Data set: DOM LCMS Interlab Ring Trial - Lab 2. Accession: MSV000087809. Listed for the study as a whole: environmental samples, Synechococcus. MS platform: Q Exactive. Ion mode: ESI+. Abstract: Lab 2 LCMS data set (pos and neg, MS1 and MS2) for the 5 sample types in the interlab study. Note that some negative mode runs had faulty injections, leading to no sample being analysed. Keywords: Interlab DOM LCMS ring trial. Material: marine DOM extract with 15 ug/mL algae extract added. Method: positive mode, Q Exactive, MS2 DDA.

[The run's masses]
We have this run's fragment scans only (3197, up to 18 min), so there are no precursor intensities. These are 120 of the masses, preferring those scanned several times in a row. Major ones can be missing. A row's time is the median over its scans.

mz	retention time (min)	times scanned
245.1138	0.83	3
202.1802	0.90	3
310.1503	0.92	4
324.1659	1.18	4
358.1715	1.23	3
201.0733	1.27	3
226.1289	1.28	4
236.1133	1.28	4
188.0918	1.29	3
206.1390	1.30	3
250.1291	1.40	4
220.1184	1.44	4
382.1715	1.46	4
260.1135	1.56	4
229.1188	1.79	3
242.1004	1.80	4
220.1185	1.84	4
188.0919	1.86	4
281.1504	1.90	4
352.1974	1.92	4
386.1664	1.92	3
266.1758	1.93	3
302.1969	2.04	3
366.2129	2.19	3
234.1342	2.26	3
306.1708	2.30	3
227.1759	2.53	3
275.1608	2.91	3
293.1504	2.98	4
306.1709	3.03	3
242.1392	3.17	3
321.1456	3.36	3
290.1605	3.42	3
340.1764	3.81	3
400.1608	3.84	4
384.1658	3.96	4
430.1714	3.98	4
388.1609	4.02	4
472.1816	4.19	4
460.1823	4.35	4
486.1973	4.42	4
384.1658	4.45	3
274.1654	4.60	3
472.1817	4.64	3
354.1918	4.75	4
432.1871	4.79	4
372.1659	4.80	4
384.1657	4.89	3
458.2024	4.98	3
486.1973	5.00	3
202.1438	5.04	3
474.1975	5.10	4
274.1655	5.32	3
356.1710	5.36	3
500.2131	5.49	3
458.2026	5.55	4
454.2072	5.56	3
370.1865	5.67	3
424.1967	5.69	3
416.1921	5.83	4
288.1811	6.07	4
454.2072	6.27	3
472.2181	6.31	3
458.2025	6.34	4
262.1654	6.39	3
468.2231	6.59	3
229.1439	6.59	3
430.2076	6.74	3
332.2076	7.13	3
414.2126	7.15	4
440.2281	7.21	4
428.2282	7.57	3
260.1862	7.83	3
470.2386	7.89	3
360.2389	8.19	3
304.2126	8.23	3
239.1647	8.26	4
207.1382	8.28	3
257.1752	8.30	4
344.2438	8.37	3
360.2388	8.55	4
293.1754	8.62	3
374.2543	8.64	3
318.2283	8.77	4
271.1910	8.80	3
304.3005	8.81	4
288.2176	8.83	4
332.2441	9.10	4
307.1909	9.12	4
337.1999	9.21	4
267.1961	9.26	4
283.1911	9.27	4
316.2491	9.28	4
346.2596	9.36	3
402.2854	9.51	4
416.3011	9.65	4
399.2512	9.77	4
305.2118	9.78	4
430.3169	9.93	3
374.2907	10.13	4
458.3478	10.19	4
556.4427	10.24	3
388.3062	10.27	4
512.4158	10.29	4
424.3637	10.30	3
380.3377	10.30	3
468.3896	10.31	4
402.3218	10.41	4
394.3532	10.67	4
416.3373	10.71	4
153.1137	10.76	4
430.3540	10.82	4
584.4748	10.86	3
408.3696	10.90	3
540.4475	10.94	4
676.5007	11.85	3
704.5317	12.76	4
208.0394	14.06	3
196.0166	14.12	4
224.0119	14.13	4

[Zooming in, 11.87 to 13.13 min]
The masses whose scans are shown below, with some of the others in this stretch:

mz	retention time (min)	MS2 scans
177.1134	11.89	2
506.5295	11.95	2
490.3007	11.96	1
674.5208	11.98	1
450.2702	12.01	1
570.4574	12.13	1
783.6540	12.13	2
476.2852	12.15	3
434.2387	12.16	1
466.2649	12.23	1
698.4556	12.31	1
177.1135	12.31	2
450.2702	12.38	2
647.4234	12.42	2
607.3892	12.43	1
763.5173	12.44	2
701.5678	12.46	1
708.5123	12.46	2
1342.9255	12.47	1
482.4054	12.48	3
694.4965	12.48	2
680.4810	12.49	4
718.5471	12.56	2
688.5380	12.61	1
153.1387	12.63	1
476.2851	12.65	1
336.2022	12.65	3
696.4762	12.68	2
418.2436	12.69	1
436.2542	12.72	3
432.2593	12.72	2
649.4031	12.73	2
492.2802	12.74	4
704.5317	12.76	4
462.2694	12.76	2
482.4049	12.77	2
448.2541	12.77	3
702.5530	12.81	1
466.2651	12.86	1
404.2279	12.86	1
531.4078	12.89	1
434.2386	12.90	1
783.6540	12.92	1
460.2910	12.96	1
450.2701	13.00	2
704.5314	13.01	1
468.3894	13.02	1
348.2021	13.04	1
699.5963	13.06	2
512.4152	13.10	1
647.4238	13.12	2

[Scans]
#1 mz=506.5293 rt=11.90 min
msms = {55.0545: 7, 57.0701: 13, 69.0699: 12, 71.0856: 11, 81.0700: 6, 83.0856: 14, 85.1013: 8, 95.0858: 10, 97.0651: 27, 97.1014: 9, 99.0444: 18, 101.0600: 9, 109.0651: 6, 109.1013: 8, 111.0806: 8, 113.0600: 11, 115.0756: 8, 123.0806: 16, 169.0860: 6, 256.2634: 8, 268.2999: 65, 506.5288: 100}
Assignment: Ion formula probably C34H68NO+.
Annotated peaks: 506.5288 = C34H68NO+ precursor; 268.2999 = C18H38N+; 256.2634 = C16H34NO+; 111.0806 = C7H11O+; 109.1013 = C8H13+; 109.0651 = C7H9O+; 97.1014 = C7H13+; 97.0651 = C6H9O+; 95.0858 = C7H11+; 85.1013 = C6H13+; 83.0856 = C6H11+; 81.0700 = C6H9+; 71.0856 = C5H11+; 69.0699 = C5H9+; 57.0701 = C4H9+; 55.0545 = C4H7+
Structure candidates for C34H67NO [M+H]+, most likely first: N-[(Z)-octadec-9-enyl]hexadecanamide, CCCCCCCCC=CCCCCCCCCNC(=O)CCCCCCCCCCCCCCC: 46%; none of these: 54%

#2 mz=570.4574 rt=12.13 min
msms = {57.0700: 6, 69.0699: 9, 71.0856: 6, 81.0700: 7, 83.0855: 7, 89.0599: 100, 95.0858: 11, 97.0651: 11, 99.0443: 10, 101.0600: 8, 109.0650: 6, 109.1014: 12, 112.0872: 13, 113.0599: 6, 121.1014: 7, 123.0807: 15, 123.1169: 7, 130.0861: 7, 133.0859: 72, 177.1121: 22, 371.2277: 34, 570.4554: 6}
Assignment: Ion formula probably C29H64NO9+. This spectrum alone may not be enough to confirm it.
Annotated peaks: 570.4554 = C29H64NO9+ precursor; 371.2277 = C16H35O9+; 177.1121 = C8H17O4+; 133.0859 = C6H13O3+; 123.1169 = C9H15+; 113.0599 = C6H9O2+; 109.1014 = C8H13+; 109.0650 = C7H9O+; 101.0600 = C5H9O2+; 99.0443 = C5H7O2+; 97.0651 = C6H9O+; 95.0858 = C7H11+; 89.0599 = C4H9O2+; 83.0855 = C6H11+; 81.0700 = C6H9+; 71.0856 = C5H11+; 69.0699 = C5H9+; 57.0700 = C4H9+
Structure candidates for C29H60O9 [M+NH4]+, most likely first: CCCCCCCCCCCCCOCCOCCOCCOCCOCCOCCOCCOCCO: 15%; none of these: 85%

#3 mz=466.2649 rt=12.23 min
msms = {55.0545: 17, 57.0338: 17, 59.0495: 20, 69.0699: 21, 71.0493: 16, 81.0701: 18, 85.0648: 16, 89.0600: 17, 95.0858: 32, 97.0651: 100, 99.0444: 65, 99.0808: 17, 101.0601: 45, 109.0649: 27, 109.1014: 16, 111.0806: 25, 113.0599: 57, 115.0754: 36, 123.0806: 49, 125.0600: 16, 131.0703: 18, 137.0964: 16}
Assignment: Likely formula C21H36O10 ([M+NH4]+, ion C21H40NO10+).
Annotated peaks: 137.0964 = C9H13O+; 131.0703 = C6H11O3+; 125.0600 = C7H9O2+; 115.0754 = C6H11O2+; 113.0599 = C6H9O2+; 111.0806 = C7H11O+; 109.1014 = C8H13+; 109.0649 = C7H9O+; 101.0601 = C5H9O2+; 99.0808 = C6H11O+; 99.0444 = C5H7O2+; 97.0651 = C6H9O+; 95.0858 = C7H11+; 89.0600 = C4H9O2+; 85.0648 = C5H9O+; 81.0701 = C6H9+; 71.0493 = C4H7O+; 69.0699 = C5H9+; 59.0495 = C3H7O+; 57.0338 = C3H5O+; 55.0545 = C4H7+

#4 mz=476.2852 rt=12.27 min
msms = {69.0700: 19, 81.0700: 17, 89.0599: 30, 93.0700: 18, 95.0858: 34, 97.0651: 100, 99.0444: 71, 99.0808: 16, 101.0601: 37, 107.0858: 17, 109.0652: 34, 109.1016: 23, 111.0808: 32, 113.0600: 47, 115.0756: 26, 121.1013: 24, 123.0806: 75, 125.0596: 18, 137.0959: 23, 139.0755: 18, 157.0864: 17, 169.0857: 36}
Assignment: Ion formula probably C23H42NO9+.
Annotated peaks: 169.0857 = C9H13O3+; 157.0864 = C8H13O3+; 139.0755 = C8H11O2+; 137.0959 = C9H13O+; 125.0596 = C7H9O2+; 115.0756 = C6H11O2+; 113.0600 = C6H9O2+; 111.0808 = C7H11O+; 109.1016 = C8H13+; 109.0652 = C7H9O+; 107.0858 = C8H11+; 101.0601 = C5H9O2+; 99.0808 = C6H11O+; 99.0444 = C5H7O2+; 97.0651 = C6H9O+; 95.0858 = C7H11+; 93.0700 = C7H9+; 89.0599 = C4H9O2+; 81.0700 = C6H9+; 69.0700 = C5H9+

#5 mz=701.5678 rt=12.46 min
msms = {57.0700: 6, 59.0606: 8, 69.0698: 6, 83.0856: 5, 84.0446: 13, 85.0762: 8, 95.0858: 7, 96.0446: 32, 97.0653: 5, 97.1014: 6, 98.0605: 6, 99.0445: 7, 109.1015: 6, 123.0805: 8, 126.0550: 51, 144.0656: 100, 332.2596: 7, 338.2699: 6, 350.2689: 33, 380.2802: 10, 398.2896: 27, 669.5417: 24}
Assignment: Ion formula probably C39H77N2O8+.
Annotated peaks: 669.5417 = C38H73N2O7+ loss of CH4O; 398.2896 = C22H40NO5+; 380.2802 = C22H38NO4+; 350.2689 = C21H36NO3+; 338.2699 = C20H36NO3+; 332.2596 = C21H34NO2+; 144.0656 = C6H10NO3+; 126.0550 = C6H8NO2+; 109.1015 = C8H13+; 99.0445 = C5H7O2+; 98.0605 = C5H8NO+; 97.1014 = C7H13+; 97.0653 = C6H9O+; 96.0446 = C5H6NO+; 95.0858 = C7H11+; 85.0762 = C4H9N2+; 84.0446 = C4H6NO+; 83.0856 = C6H11+; 69.0698 = C5H9+; 59.0606 = C2H7N2+; 57.0700 = C4H9+

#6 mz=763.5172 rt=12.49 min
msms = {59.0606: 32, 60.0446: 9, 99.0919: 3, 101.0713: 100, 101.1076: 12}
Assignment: By mass alone: 101.1076 C5H13N2+, 101.0713 C4H9N2O+, 60.0446 C2H6NO+, 59.0606 C2H7N2+.

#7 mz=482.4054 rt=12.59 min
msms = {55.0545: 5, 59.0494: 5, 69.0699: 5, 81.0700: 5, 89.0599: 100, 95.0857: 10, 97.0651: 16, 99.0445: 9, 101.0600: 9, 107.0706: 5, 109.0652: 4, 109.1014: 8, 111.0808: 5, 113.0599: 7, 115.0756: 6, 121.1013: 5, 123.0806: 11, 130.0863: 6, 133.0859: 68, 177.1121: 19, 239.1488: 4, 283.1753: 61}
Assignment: Likely formula C25H52O7 ([M+NH4]+, ion C25H56NO7+).
Annotated peaks: 283.1753 = C12H27O7+; 239.1488 = C10H23O6+; 115.0756 = C6H11O2+; 113.0599 = C6H9O2+; 111.0808 = C7H11O+; 109.1014 = C8H13+; 109.0652 = C7H9O+; 107.0706 = C4H11O3+; 101.0600 = C5H9O2+; 99.0445 = C5H7O2+; 97.0651 = C6H9O+; 95.0857 = C7H11+; 81.0700 = C6H9+; 69.0699 = C5H9+; 59.0494 = C3H7O+; 55.0545 = C4H7+
Structure candidates for C25H52O7 [M+NH4]+, most likely first: CCCCCCCCCCCCCOCCOCCOCCOCCOCCOCCO: 13%; CCCCCCCCCCCC(C)OCCOCCOCCOCCOCCOCCO (in silico): 7%; none of these: 80%

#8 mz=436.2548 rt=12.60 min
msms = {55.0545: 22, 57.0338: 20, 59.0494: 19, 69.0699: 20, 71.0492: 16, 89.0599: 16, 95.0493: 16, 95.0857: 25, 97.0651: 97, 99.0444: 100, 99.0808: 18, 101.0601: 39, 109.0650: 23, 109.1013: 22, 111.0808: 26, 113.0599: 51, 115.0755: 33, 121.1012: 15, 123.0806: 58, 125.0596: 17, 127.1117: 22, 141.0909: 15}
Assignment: Likely formula C20H34O9 ([M+NH4]+, ion C20H38NO9+).
Annotated peaks: 141.0909 = C8H13O2+; 127.1117 = C8H15O+; 125.0596 = C7H9O2+; 115.0755 = C6H11O2+; 113.0599 = C6H9O2+; 111.0808 = C7H11O+; 109.1013 = C8H13+; 109.0650 = C7H9O+; 101.0601 = C5H9O2+; 99.0808 = C6H11O+; 99.0444 = C5H7O2+; 97.0651 = C6H9O+; 95.0857 = C7H11+; 95.0493 = C6H7O+; 89.0599 = C4H9O2+; 71.0492 = C4H7O+; 69.0699 = C5H9+; 59.0494 = C3H7O+; 57.0338 = C3H5O+; 55.0545 = C4H7+

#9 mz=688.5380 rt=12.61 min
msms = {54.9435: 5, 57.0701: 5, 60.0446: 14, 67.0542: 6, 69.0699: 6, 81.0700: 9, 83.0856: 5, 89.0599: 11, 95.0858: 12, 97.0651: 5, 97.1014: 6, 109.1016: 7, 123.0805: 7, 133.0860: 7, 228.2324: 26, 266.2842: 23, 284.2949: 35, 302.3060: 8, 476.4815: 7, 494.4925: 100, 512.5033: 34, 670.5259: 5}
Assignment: Likely alpha-glucuronyl ceramide, CCCCCCCCCCCCCCCC(O)C(COC1OC(C(=O)O)C(O)C(O)C1O)NC(=O)CCCCCCCCCCCCC or a close isomer (C38H73NO9, [M+H]+). Likely class: Sphingolipids.
Annotated peaks: 670.5259 = C38H72NO8+ loss of H2O; 512.5033 = C32H66NO3+; 494.4925 = C32H64NO2+; 476.4815 = C32H62NO+; 302.3060 = C18H40NO2+; 284.2949 = C18H38NO+; 266.2842 = C18H36N+; 228.2324 = C14H30NO+; 109.1016 = C8H13+; 97.1014 = C7H13+; 97.0651 = C6H9O+; 95.0858 = C7H11+; 83.0856 = C6H11+; 81.0700 = C6H9+; 69.0699 = C5H9+; 67.0542 = C5H7+; 60.0446 = C2H6NO+; 57.0701 = C4H9+

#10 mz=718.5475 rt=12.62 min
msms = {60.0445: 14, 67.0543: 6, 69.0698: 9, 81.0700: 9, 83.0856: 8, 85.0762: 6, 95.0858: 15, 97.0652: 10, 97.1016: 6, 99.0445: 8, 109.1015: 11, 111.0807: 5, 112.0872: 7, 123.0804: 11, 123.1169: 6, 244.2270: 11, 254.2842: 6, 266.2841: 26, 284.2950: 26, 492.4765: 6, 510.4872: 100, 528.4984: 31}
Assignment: Likely formula C39H75NO10 ([M+H]+, ion C39H76NO10+). Likely class: Sphingolipids.
Annotated peaks: 528.4984 = C32H66NO4+; 510.4872 = C32H64NO3+; 492.4765 = C32H62NO2+; 284.2950 = C18H38NO+; 266.2841 = C18H36N+; 254.2842 = C17H36N+; 244.2270 = C14H30NO2+; 123.1169 = C9H15+; 111.0807 = C7H11O+; 109.1015 = C8H13+; 99.0445 = C5H7O2+; 97.1016 = C7H13+; 97.0652 = C6H9O+; 95.0858 = C7H11+; 83.0856 = C6H11+; 81.0700 = C6H9+; 69.0698 = C5H9+; 67.0543 = C5H7+; 60.0445 = C2H6NO+
Structure candidates for C39H75NO10 [M+H]+, most likely first: CCCCCCCCCCCCCCCC(O)C(COC1OC(C(=O)OC)C(O)C(O)C1O)NC(=O)C(O)CCCCCCCCCCCC: 16%; none of these: 84%

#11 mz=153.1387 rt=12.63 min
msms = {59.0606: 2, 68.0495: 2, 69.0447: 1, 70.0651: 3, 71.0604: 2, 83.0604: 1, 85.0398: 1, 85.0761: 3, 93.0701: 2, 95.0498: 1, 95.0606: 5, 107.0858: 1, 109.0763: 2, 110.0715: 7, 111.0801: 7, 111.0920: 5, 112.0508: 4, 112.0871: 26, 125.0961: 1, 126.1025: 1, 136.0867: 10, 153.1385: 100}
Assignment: Ion formula probably C9H17N2+.

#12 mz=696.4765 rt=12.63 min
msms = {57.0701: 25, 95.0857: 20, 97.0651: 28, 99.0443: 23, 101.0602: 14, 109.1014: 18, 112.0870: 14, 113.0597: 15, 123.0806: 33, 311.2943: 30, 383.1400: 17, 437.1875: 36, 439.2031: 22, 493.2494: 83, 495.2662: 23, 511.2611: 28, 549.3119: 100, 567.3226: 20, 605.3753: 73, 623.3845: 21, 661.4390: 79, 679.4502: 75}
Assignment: Precursor loses NH3 to 679.4502, H2O + NH3 to 661.4390. By mass alone: 113.0597 C6H9O2+, 112.0870 C5H10N3+, 109.1014 C8H13+, 101.0602 C5H9O2+, 99.0443 C5H7O2+, 97.0651 C6H9O+, 95.0857 C7H11+, 57.0701 C4H9+.

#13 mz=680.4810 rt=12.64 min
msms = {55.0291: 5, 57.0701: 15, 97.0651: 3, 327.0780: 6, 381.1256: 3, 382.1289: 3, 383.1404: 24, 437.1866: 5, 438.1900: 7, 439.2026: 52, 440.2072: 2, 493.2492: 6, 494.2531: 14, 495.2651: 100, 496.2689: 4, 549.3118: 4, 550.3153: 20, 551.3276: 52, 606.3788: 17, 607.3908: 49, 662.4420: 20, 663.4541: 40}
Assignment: Likely Tris(2,4-di-tert-butylphenyl)phosphate, CC(C)(C)c1ccc(OP(=O)(Oc2ccc(C(C)(C)C)cc2C(C)(C)C)Oc2ccc(C(C)(C)C)cc2C(C)(C)C)c(C(C)(C)C)c1 (C42H63O4P, [M+NH4]+). Likely class: Organic phosphoric acids and derivatives.
Annotated peaks: 663.4541 = C42H64O4P+ loss of NH3; 607.3908 = C38H56O4P+ loss of C4H11N; 551.3276 = C34H48O4P+; 495.2651 = C30H40O4P+; 439.2026 = C26H32O4P+; 383.1404 = C22H24O4P+; 327.0780 = C18H16O4P+; 57.0701 = C4H9+ (piece *C(C)(C)C)
Structure candidates for C42H63O4P [M+NH4]+, most likely first: Tris(2,4-di-tert-butylphenyl)phosphate, CC(C)(C)c1ccc(OP(=O)(Oc2ccc(C(C)(C)C)cc2C(C)(C)C)Oc2ccc(C(C)(C)C)cc2C(C)(C)C)c(C(C)(C)C)c1: 82%; none of these: 18%

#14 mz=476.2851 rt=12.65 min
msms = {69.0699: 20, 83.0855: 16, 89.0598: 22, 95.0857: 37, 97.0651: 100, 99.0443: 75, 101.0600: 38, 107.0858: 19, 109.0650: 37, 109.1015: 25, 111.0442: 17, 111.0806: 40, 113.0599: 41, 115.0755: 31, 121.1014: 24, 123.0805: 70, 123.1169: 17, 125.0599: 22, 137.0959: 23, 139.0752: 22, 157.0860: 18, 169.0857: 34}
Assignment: Ion formula probably C23H42NO9+.
Annotated peaks: 169.0857 = C9H13O3+; 157.0860 = C8H13O3+; 139.0752 = C8H11O2+; 137.0959 = C9H13O+; 125.0599 = C7H9O2+; 123.1169 = C9H15+; 115.0755 = C6H11O2+; 113.0599 = C6H9O2+; 111.0806 = C7H11O+; 111.0442 = C6H7O2+; 109.1015 = C8H13+; 109.0650 = C7H9O+; 107.0858 = C8H11+; 101.0600 = C5H9O2+; 99.0443 = C5H7O2+; 97.0651 = C6H9O+; 95.0857 = C7H11+; 89.0598 = C4H9O2+; 83.0855 = C6H11+; 69.0699 = C5H9+

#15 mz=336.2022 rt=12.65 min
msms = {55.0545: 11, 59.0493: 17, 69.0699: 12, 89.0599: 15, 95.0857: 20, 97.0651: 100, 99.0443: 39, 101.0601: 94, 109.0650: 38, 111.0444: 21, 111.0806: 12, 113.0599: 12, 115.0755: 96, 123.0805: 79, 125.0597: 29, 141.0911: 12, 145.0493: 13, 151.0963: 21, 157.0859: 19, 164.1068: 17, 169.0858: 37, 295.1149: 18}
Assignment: Likely formula C15H26O7 ([M+NH4]+, ion C15H30NO7+).
Annotated peaks: 169.0858 = C9H13O3+; 164.1068 = C10H14NO+; 157.0859 = C8H13O3+; 151.0963 = C6H15O4+; 145.0493 = C6H9O4+; 141.0911 = C8H13O2+; 125.0597 = C7H9O2+; 115.0755 = C6H11O2+; 113.0599 = C6H9O2+; 111.0806 = C7H11O+; 111.0444 = C6H7O2+; 109.0650 = C7H9O+; 101.0601 = C5H9O2+; 99.0443 = C5H7O2+; 97.0651 = C6H9O+; 95.0857 = C7H11+; 89.0599 = C4H9O2+; 69.0699 = C5H9+; 59.0493 = C3H7O+; 55.0545 = C4H7+

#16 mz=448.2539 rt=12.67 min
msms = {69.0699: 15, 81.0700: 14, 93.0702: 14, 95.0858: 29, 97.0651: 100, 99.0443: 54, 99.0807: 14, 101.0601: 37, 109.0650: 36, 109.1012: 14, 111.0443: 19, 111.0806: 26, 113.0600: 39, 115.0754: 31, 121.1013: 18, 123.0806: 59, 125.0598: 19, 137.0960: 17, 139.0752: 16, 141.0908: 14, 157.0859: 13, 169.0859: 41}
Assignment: Ion formula probably C21H38NO9+. Another ion of the same compound would help confirm this.
Annotated peaks: 169.0859 = C9H13O3+; 157.0859 = C8H13O3+; 141.0908 = C8H13O2+; 139.0752 = C8H11O2+; 137.0960 = C9H13O+; 125.0598 = C7H9O2+; 115.0754 = C6H11O2+; 113.0600 = C6H9O2+; 111.0806 = C7H11O+; 111.0443 = C6H7O2+; 109.1012 = C8H13+; 109.0650 = C7H9O+; 101.0601 = C5H9O2+; 99.0807 = C6H11O+; 99.0443 = C5H7O2+; 97.0651 = C6H9O+; 95.0858 = C7H11+; 93.0702 = C7H9+; 81.0700 = C6H9+; 69.0699 = C5H9+

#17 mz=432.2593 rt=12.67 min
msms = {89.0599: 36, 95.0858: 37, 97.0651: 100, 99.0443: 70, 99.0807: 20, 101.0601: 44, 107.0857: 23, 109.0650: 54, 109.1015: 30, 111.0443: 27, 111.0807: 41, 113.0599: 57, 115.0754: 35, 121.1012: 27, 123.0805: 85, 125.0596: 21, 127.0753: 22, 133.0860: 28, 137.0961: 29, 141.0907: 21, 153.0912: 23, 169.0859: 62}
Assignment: Likely formula C21H34O8 ([M+NH4]+, ion C21H38NO8+).
Annotated peaks: 169.0859 = C9H13O3+; 153.0912 = C9H13O2+; 141.0907 = C8H13O2+; 137.0961 = C9H13O+; 133.0860 = C6H13O3+; 127.0753 = C7H11O2+; 125.0596 = C7H9O2+; 115.0754 = C6H11O2+; 113.0599 = C6H9O2+; 111.0807 = C7H11O+; 111.0443 = C6H7O2+; 109.1015 = C8H13+; 109.0650 = C7H9O+; 107.0857 = C8H11+; 101.0601 = C5H9O2+; 99.0807 = C6H11O+; 99.0443 = C5H7O2+; 97.0651 = C6H9O+; 95.0858 = C7H11+; 89.0599 = C4H9O2+

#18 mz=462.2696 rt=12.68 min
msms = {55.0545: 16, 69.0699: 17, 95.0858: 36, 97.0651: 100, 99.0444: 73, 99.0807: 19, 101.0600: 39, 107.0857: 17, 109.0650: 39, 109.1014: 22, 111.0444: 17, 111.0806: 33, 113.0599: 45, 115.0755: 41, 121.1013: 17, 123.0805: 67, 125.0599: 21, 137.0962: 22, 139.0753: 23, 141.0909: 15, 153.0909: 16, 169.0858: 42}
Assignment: Formula candidates: C22H40NO9+, score 0.67. Top candidate: [M+NH4]+ of C22H36O9. If C22H40NO9+: assigned product ions: 169.0858 C9H13O3+, 153.0909 C9H13O2+, 141.0909 C8H13O2+, 139.0753 C8H11O2+, 137.0962 C9H13O+, 125.0599 C7H9O2+, 115.0755 C6H11O2+, 113.0599 C6H9O2+, 111.0806 C7H11O+, 111.0444 C6H7O2+, 109.1014 C8H13+, 109.0650 C7H9O+, 107.0857 C8H11+, 101.0600 C5H9O2+, 99.0807 C6H11O+, 99.0444 C5H7O2+, 97.0651 C6H9O+, 95.0858 C7H11+, 69.0699 C5H9+, 55.0545 C4H7+. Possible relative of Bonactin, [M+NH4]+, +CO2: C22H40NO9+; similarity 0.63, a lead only.

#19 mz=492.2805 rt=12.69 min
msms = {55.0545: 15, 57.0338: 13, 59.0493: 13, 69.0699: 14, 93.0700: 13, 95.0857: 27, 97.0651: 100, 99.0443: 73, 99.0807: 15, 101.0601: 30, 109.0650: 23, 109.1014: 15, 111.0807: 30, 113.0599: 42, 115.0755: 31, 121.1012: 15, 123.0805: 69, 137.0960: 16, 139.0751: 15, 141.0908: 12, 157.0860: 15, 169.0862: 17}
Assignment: Ion formula probably C23H42NO10+. This spectrum alone may not be enough to confirm it.
Annotated peaks: 169.0862 = C9H13O3+; 157.0860 = C8H13O3+; 141.0908 = C8H13O2+; 139.0751 = C8H11O2+; 137.0960 = C9H13O+; 115.0755 = C6H11O2+; 113.0599 = C6H9O2+; 111.0807 = C7H11O+; 109.1014 = C8H13+; 109.0650 = C7H9O+; 101.0601 = C5H9O2+; 99.0807 = C6H11O+; 99.0443 = C5H7O2+; 97.0651 = C6H9O+; 95.0857 = C7H11+; 93.0700 = C7H9+; 69.0699 = C5H9+; 59.0493 = C3H7O+; 57.0338 = C3H5O+; 55.0545 = C4H7+

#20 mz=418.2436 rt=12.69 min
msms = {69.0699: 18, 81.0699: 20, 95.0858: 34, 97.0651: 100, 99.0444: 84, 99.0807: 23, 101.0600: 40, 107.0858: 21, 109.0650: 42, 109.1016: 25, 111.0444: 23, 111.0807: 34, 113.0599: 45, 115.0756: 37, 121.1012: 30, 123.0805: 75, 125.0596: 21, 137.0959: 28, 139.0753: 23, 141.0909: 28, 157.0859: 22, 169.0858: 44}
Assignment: Ion formula probably C20H36NO8+.
Annotated peaks: 169.0858 = C9H13O3+; 157.0859 = C8H13O3+; 141.0909 = C8H13O2+; 139.0753 = C8H11O2+; 137.0959 = C9H13O+; 125.0596 = C7H9O2+; 115.0756 = C6H11O2+; 113.0599 = C6H9O2+; 111.0807 = C7H11O+; 111.0444 = C6H7O2+; 109.1016 = C8H13+; 109.0650 = C7H9O+; 107.0858 = C8H11+; 101.0600 = C5H9O2+; 99.0807 = C6H11O+; 99.0444 = C5H7O2+; 97.0651 = C6H9O+; 95.0858 = C7H11+; 81.0699 = C6H9+; 69.0699 = C5H9+

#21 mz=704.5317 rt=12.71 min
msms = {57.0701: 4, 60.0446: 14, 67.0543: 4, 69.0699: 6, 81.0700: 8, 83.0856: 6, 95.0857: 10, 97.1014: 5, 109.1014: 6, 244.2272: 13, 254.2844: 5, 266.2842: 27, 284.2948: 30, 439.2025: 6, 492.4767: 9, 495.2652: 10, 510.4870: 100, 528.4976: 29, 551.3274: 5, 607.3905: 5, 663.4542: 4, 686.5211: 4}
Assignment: [M+H]+ of C38H73NO10; a weak lead is Alpha-Galactouronosylceramide II, CCCCCCCCCCCCCCCC(O)C(COC1OC(C(=O)O)C(O)C(O)C1O)NC(=O)C(O)CCCCCCCCCCCC or something close to it. Likely class: Sphingolipids.
Annotated peaks: 686.5211 = C38H72NO9+ loss of H2O; 528.4976 = C32H66NO4+; 510.4870 = C32H64NO3+; 492.4767 = C32H62NO2+; 284.2948 = C18H38NO+; 266.2842 = C18H36N+; 254.2844 = C17H36N+; 244.2272 = C14H30NO2+; 109.1014 = C8H13+; 97.1014 = C7H13+; 95.0857 = C7H11+; 83.0856 = C6H11+; 81.0700 = C6H9+; 69.0699 = C5H9+; 67.0543 = C5H7+; 60.0446 = C2H6NO+

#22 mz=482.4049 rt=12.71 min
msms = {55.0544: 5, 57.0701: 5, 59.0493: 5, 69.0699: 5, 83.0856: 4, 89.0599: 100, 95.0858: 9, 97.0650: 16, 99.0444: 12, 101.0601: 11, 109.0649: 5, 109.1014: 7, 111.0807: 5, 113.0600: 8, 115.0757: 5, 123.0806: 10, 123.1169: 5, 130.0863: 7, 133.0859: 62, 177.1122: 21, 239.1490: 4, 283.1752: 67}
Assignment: Likely formula C25H52O7 ([M+NH4]+, ion C25H56NO7+).
Annotated peaks: 283.1752 = C12H27O7+; 239.1490 = C10H23O6+; 123.1169 = C9H15+; 115.0757 = C6H11O2+; 113.0600 = C6H9O2+; 111.0807 = C7H11O+; 109.1014 = C8H13+; 109.0649 = C7H9O+; 101.0601 = C5H9O2+; 99.0444 = C5H7O2+; 97.0650 = C6H9O+; 95.0858 = C7H11+; 83.0856 = C6H11+; 69.0699 = C5H9+; 59.0493 = C3H7O+; 57.0701 = C4H9+; 55.0544 = C4H7+
Structure candidates for C25H52O7 [M+NH4]+, most likely first: CCCCCCCCCCCCCOCCOCCOCCOCCOCCOCCO: 13%; CCCCCCCCCCCC(C)OCCOCCOCCOCCOCCOCCO (in silico): 7%; none of these: 80%

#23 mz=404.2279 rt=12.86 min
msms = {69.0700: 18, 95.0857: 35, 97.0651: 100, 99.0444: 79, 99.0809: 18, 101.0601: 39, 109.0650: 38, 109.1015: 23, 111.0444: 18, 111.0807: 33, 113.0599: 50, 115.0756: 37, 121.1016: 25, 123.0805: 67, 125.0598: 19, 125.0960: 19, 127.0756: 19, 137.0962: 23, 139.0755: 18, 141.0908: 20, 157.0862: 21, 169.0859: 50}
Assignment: Likely formula C19H30O8 ([M+NH4]+, ion C19H34NO8+).
Annotated peaks: 169.0859 = C9H13O3+; 157.0862 = C8H13O3+; 141.0908 = C8H13O2+; 139.0755 = C8H11O2+; 137.0962 = C9H13O+; 127.0756 = C7H11O2+; 125.0960 = C8H13O+; 125.0598 = C7H9O2+; 115.0756 = C6H11O2+; 113.0599 = C6H9O2+; 111.0807 = C7H11O+; 111.0444 = C6H7O2+; 109.1015 = C8H13+; 109.0650 = C7H9O+; 101.0601 = C5H9O2+; 99.0809 = C6H11O+; 99.0444 = C5H7O2+; 97.0651 = C6H9O+; 95.0857 = C7H11+; 69.0700 = C5H9+

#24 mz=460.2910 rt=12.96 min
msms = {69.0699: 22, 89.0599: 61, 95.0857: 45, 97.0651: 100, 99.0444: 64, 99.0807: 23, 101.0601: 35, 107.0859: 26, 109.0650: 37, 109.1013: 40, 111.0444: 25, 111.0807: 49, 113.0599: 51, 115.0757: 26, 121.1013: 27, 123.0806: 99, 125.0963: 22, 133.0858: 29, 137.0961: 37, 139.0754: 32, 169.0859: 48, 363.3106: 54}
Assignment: Likely formula C23H38O8 ([M+NH4]+, ion C23H42NO8+).
Annotated peaks: 169.0859 = C9H13O3+; 139.0754 = C8H11O2+; 137.0961 = C9H13O+; 133.0858 = C6H13O3+; 125.0963 = C8H13O+; 115.0757 = C6H11O2+; 113.0599 = C6H9O2+; 111.0807 = C7H11O+; 111.0444 = C6H7O2+; 109.1013 = C8H13+; 109.0650 = C7H9O+; 107.0859 = C8H11+; 101.0601 = C5H9O2+; 99.0807 = C6H11O+; 99.0444 = C5H7O2+; 97.0651 = C6H9O+; 95.0857 = C7H11+; 89.0599 = C4H9O2+; 69.0699 = C5H9+

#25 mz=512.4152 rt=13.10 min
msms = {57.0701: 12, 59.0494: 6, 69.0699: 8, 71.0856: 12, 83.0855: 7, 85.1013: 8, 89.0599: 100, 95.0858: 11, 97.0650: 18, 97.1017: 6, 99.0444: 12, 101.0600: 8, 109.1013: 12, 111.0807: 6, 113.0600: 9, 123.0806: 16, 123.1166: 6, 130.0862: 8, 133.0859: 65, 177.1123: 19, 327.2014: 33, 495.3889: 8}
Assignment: Likely formula C26H54O8 ([M+NH4]+, ion C26H58NO8+).
Annotated peaks: 495.3889 = C26H55O8+ loss of NH3; 327.2014 = C14H31O8+; 177.1123 = C8H17O4+; 133.0859 = C6H13O3+; 123.1166 = C9H15+; 113.0600 = C6H9O2+; 111.0807 = C7H11O+; 109.1013 = C8H13+; 101.0600 = C5H9O2+; 99.0444 = C5H7O2+; 97.1017 = C7H13+; 97.0650 = C6H9O+; 95.0858 = C7H11+; 89.0599 = C4H9O2+; 85.1013 = C6H13+; 83.0855 = C6H11+; 71.0856 = C5H11+; 69.0699 = C5H9+; 59.0494 = C3H7O+; 57.0701 = C4H9+
Structure candidates for C26H54O8 [M+NH4]+, most likely first: Dodecylheptaglycol, CCCCCCCCCCCCOCCOCCOCCOCCOCCOCCOCCO: 38%; CCCCCCCCCCCCC(O)COCCOCCOCCOCCOCCOCCO: 4%; CCCCCCCC(CCCC)OCCOCCOCCOCCOCCOCCOCCO: 4%; none of these: 54%

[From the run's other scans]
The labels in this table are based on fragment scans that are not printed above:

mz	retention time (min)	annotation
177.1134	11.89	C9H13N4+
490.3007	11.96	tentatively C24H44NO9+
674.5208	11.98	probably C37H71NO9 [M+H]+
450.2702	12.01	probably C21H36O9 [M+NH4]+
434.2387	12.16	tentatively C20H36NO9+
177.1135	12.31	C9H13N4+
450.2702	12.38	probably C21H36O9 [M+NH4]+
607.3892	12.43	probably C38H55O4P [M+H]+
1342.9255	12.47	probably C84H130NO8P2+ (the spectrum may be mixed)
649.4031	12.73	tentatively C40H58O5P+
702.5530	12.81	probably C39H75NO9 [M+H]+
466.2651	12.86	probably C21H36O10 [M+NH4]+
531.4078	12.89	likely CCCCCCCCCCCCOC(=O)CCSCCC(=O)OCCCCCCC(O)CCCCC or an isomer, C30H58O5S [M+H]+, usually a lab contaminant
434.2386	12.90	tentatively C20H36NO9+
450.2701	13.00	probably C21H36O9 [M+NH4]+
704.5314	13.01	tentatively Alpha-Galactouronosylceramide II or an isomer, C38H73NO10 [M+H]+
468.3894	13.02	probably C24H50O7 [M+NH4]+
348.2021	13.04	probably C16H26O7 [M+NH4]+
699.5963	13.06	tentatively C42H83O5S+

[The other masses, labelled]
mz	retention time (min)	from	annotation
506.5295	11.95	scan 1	tentatively C34H68NO+
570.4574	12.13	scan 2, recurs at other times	tentatively C29H64NO9+ (perhaps background, or a peak's tail)
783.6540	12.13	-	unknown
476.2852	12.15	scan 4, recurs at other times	tentatively C23H42NO9+ (perhaps background, or a peak's tail)
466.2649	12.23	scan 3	probably C21H36O10 [M+NH4]+
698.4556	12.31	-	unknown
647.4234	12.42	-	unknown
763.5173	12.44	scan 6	unknown
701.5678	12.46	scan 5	tentatively C39H77N2O8+
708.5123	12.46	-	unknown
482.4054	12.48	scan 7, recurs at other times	probably C25H52O7 [M+NH4]+ (perhaps background, or a peak's tail)
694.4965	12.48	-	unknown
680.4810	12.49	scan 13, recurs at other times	likely Tris(2,4-di-tert-butylphenyl)phosphate, C42H63O4P [M+NH4]+, usually a lab contaminant (perhaps background, or a peak's tail)
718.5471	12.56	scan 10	probably C39H75NO10 [M+H]+
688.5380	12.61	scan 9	likely alpha-glucuronyl ceramide or an isomer, C38H73NO9 [M+H]+
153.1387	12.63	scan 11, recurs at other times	tentatively C9H17N2+ (perhaps background, or a peak's tail)
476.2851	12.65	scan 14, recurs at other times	tentatively C23H42NO9+ (perhaps background, or a peak's tail)
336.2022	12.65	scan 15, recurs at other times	probably C15H26O7 [M+NH4]+ (perhaps background, or a peak's tail)
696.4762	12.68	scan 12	unknown
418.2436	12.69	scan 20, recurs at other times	tentatively C20H36NO8+ (perhaps background, or a peak's tail)
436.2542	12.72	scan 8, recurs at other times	probably C20H34O9 [M+NH4]+ (perhaps background, or a peak's tail)
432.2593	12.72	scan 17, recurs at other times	probably C21H34O8 [M+NH4]+ (perhaps background, or a peak's tail)
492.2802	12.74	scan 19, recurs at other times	tentatively C23H42NO10+ (perhaps background, or a peak's tail)
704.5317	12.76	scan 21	tentatively Alpha-Galactouronosylceramide II or an isomer, C38H73NO10 [M+H]+
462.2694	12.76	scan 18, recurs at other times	unknown (perhaps background, or a peak's tail)
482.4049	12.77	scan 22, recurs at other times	probably C25H52O7 [M+NH4]+ (perhaps background, or a peak's tail)
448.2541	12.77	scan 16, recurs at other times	tentatively C21H38NO9+ (perhaps background, or a peak's tail)
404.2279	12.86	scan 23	probably C19H30O8 [M+NH4]+
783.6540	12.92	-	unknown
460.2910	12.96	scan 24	probably C23H38O8 [M+NH4]+
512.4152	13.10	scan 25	probably C26H54O8 [M+NH4]+
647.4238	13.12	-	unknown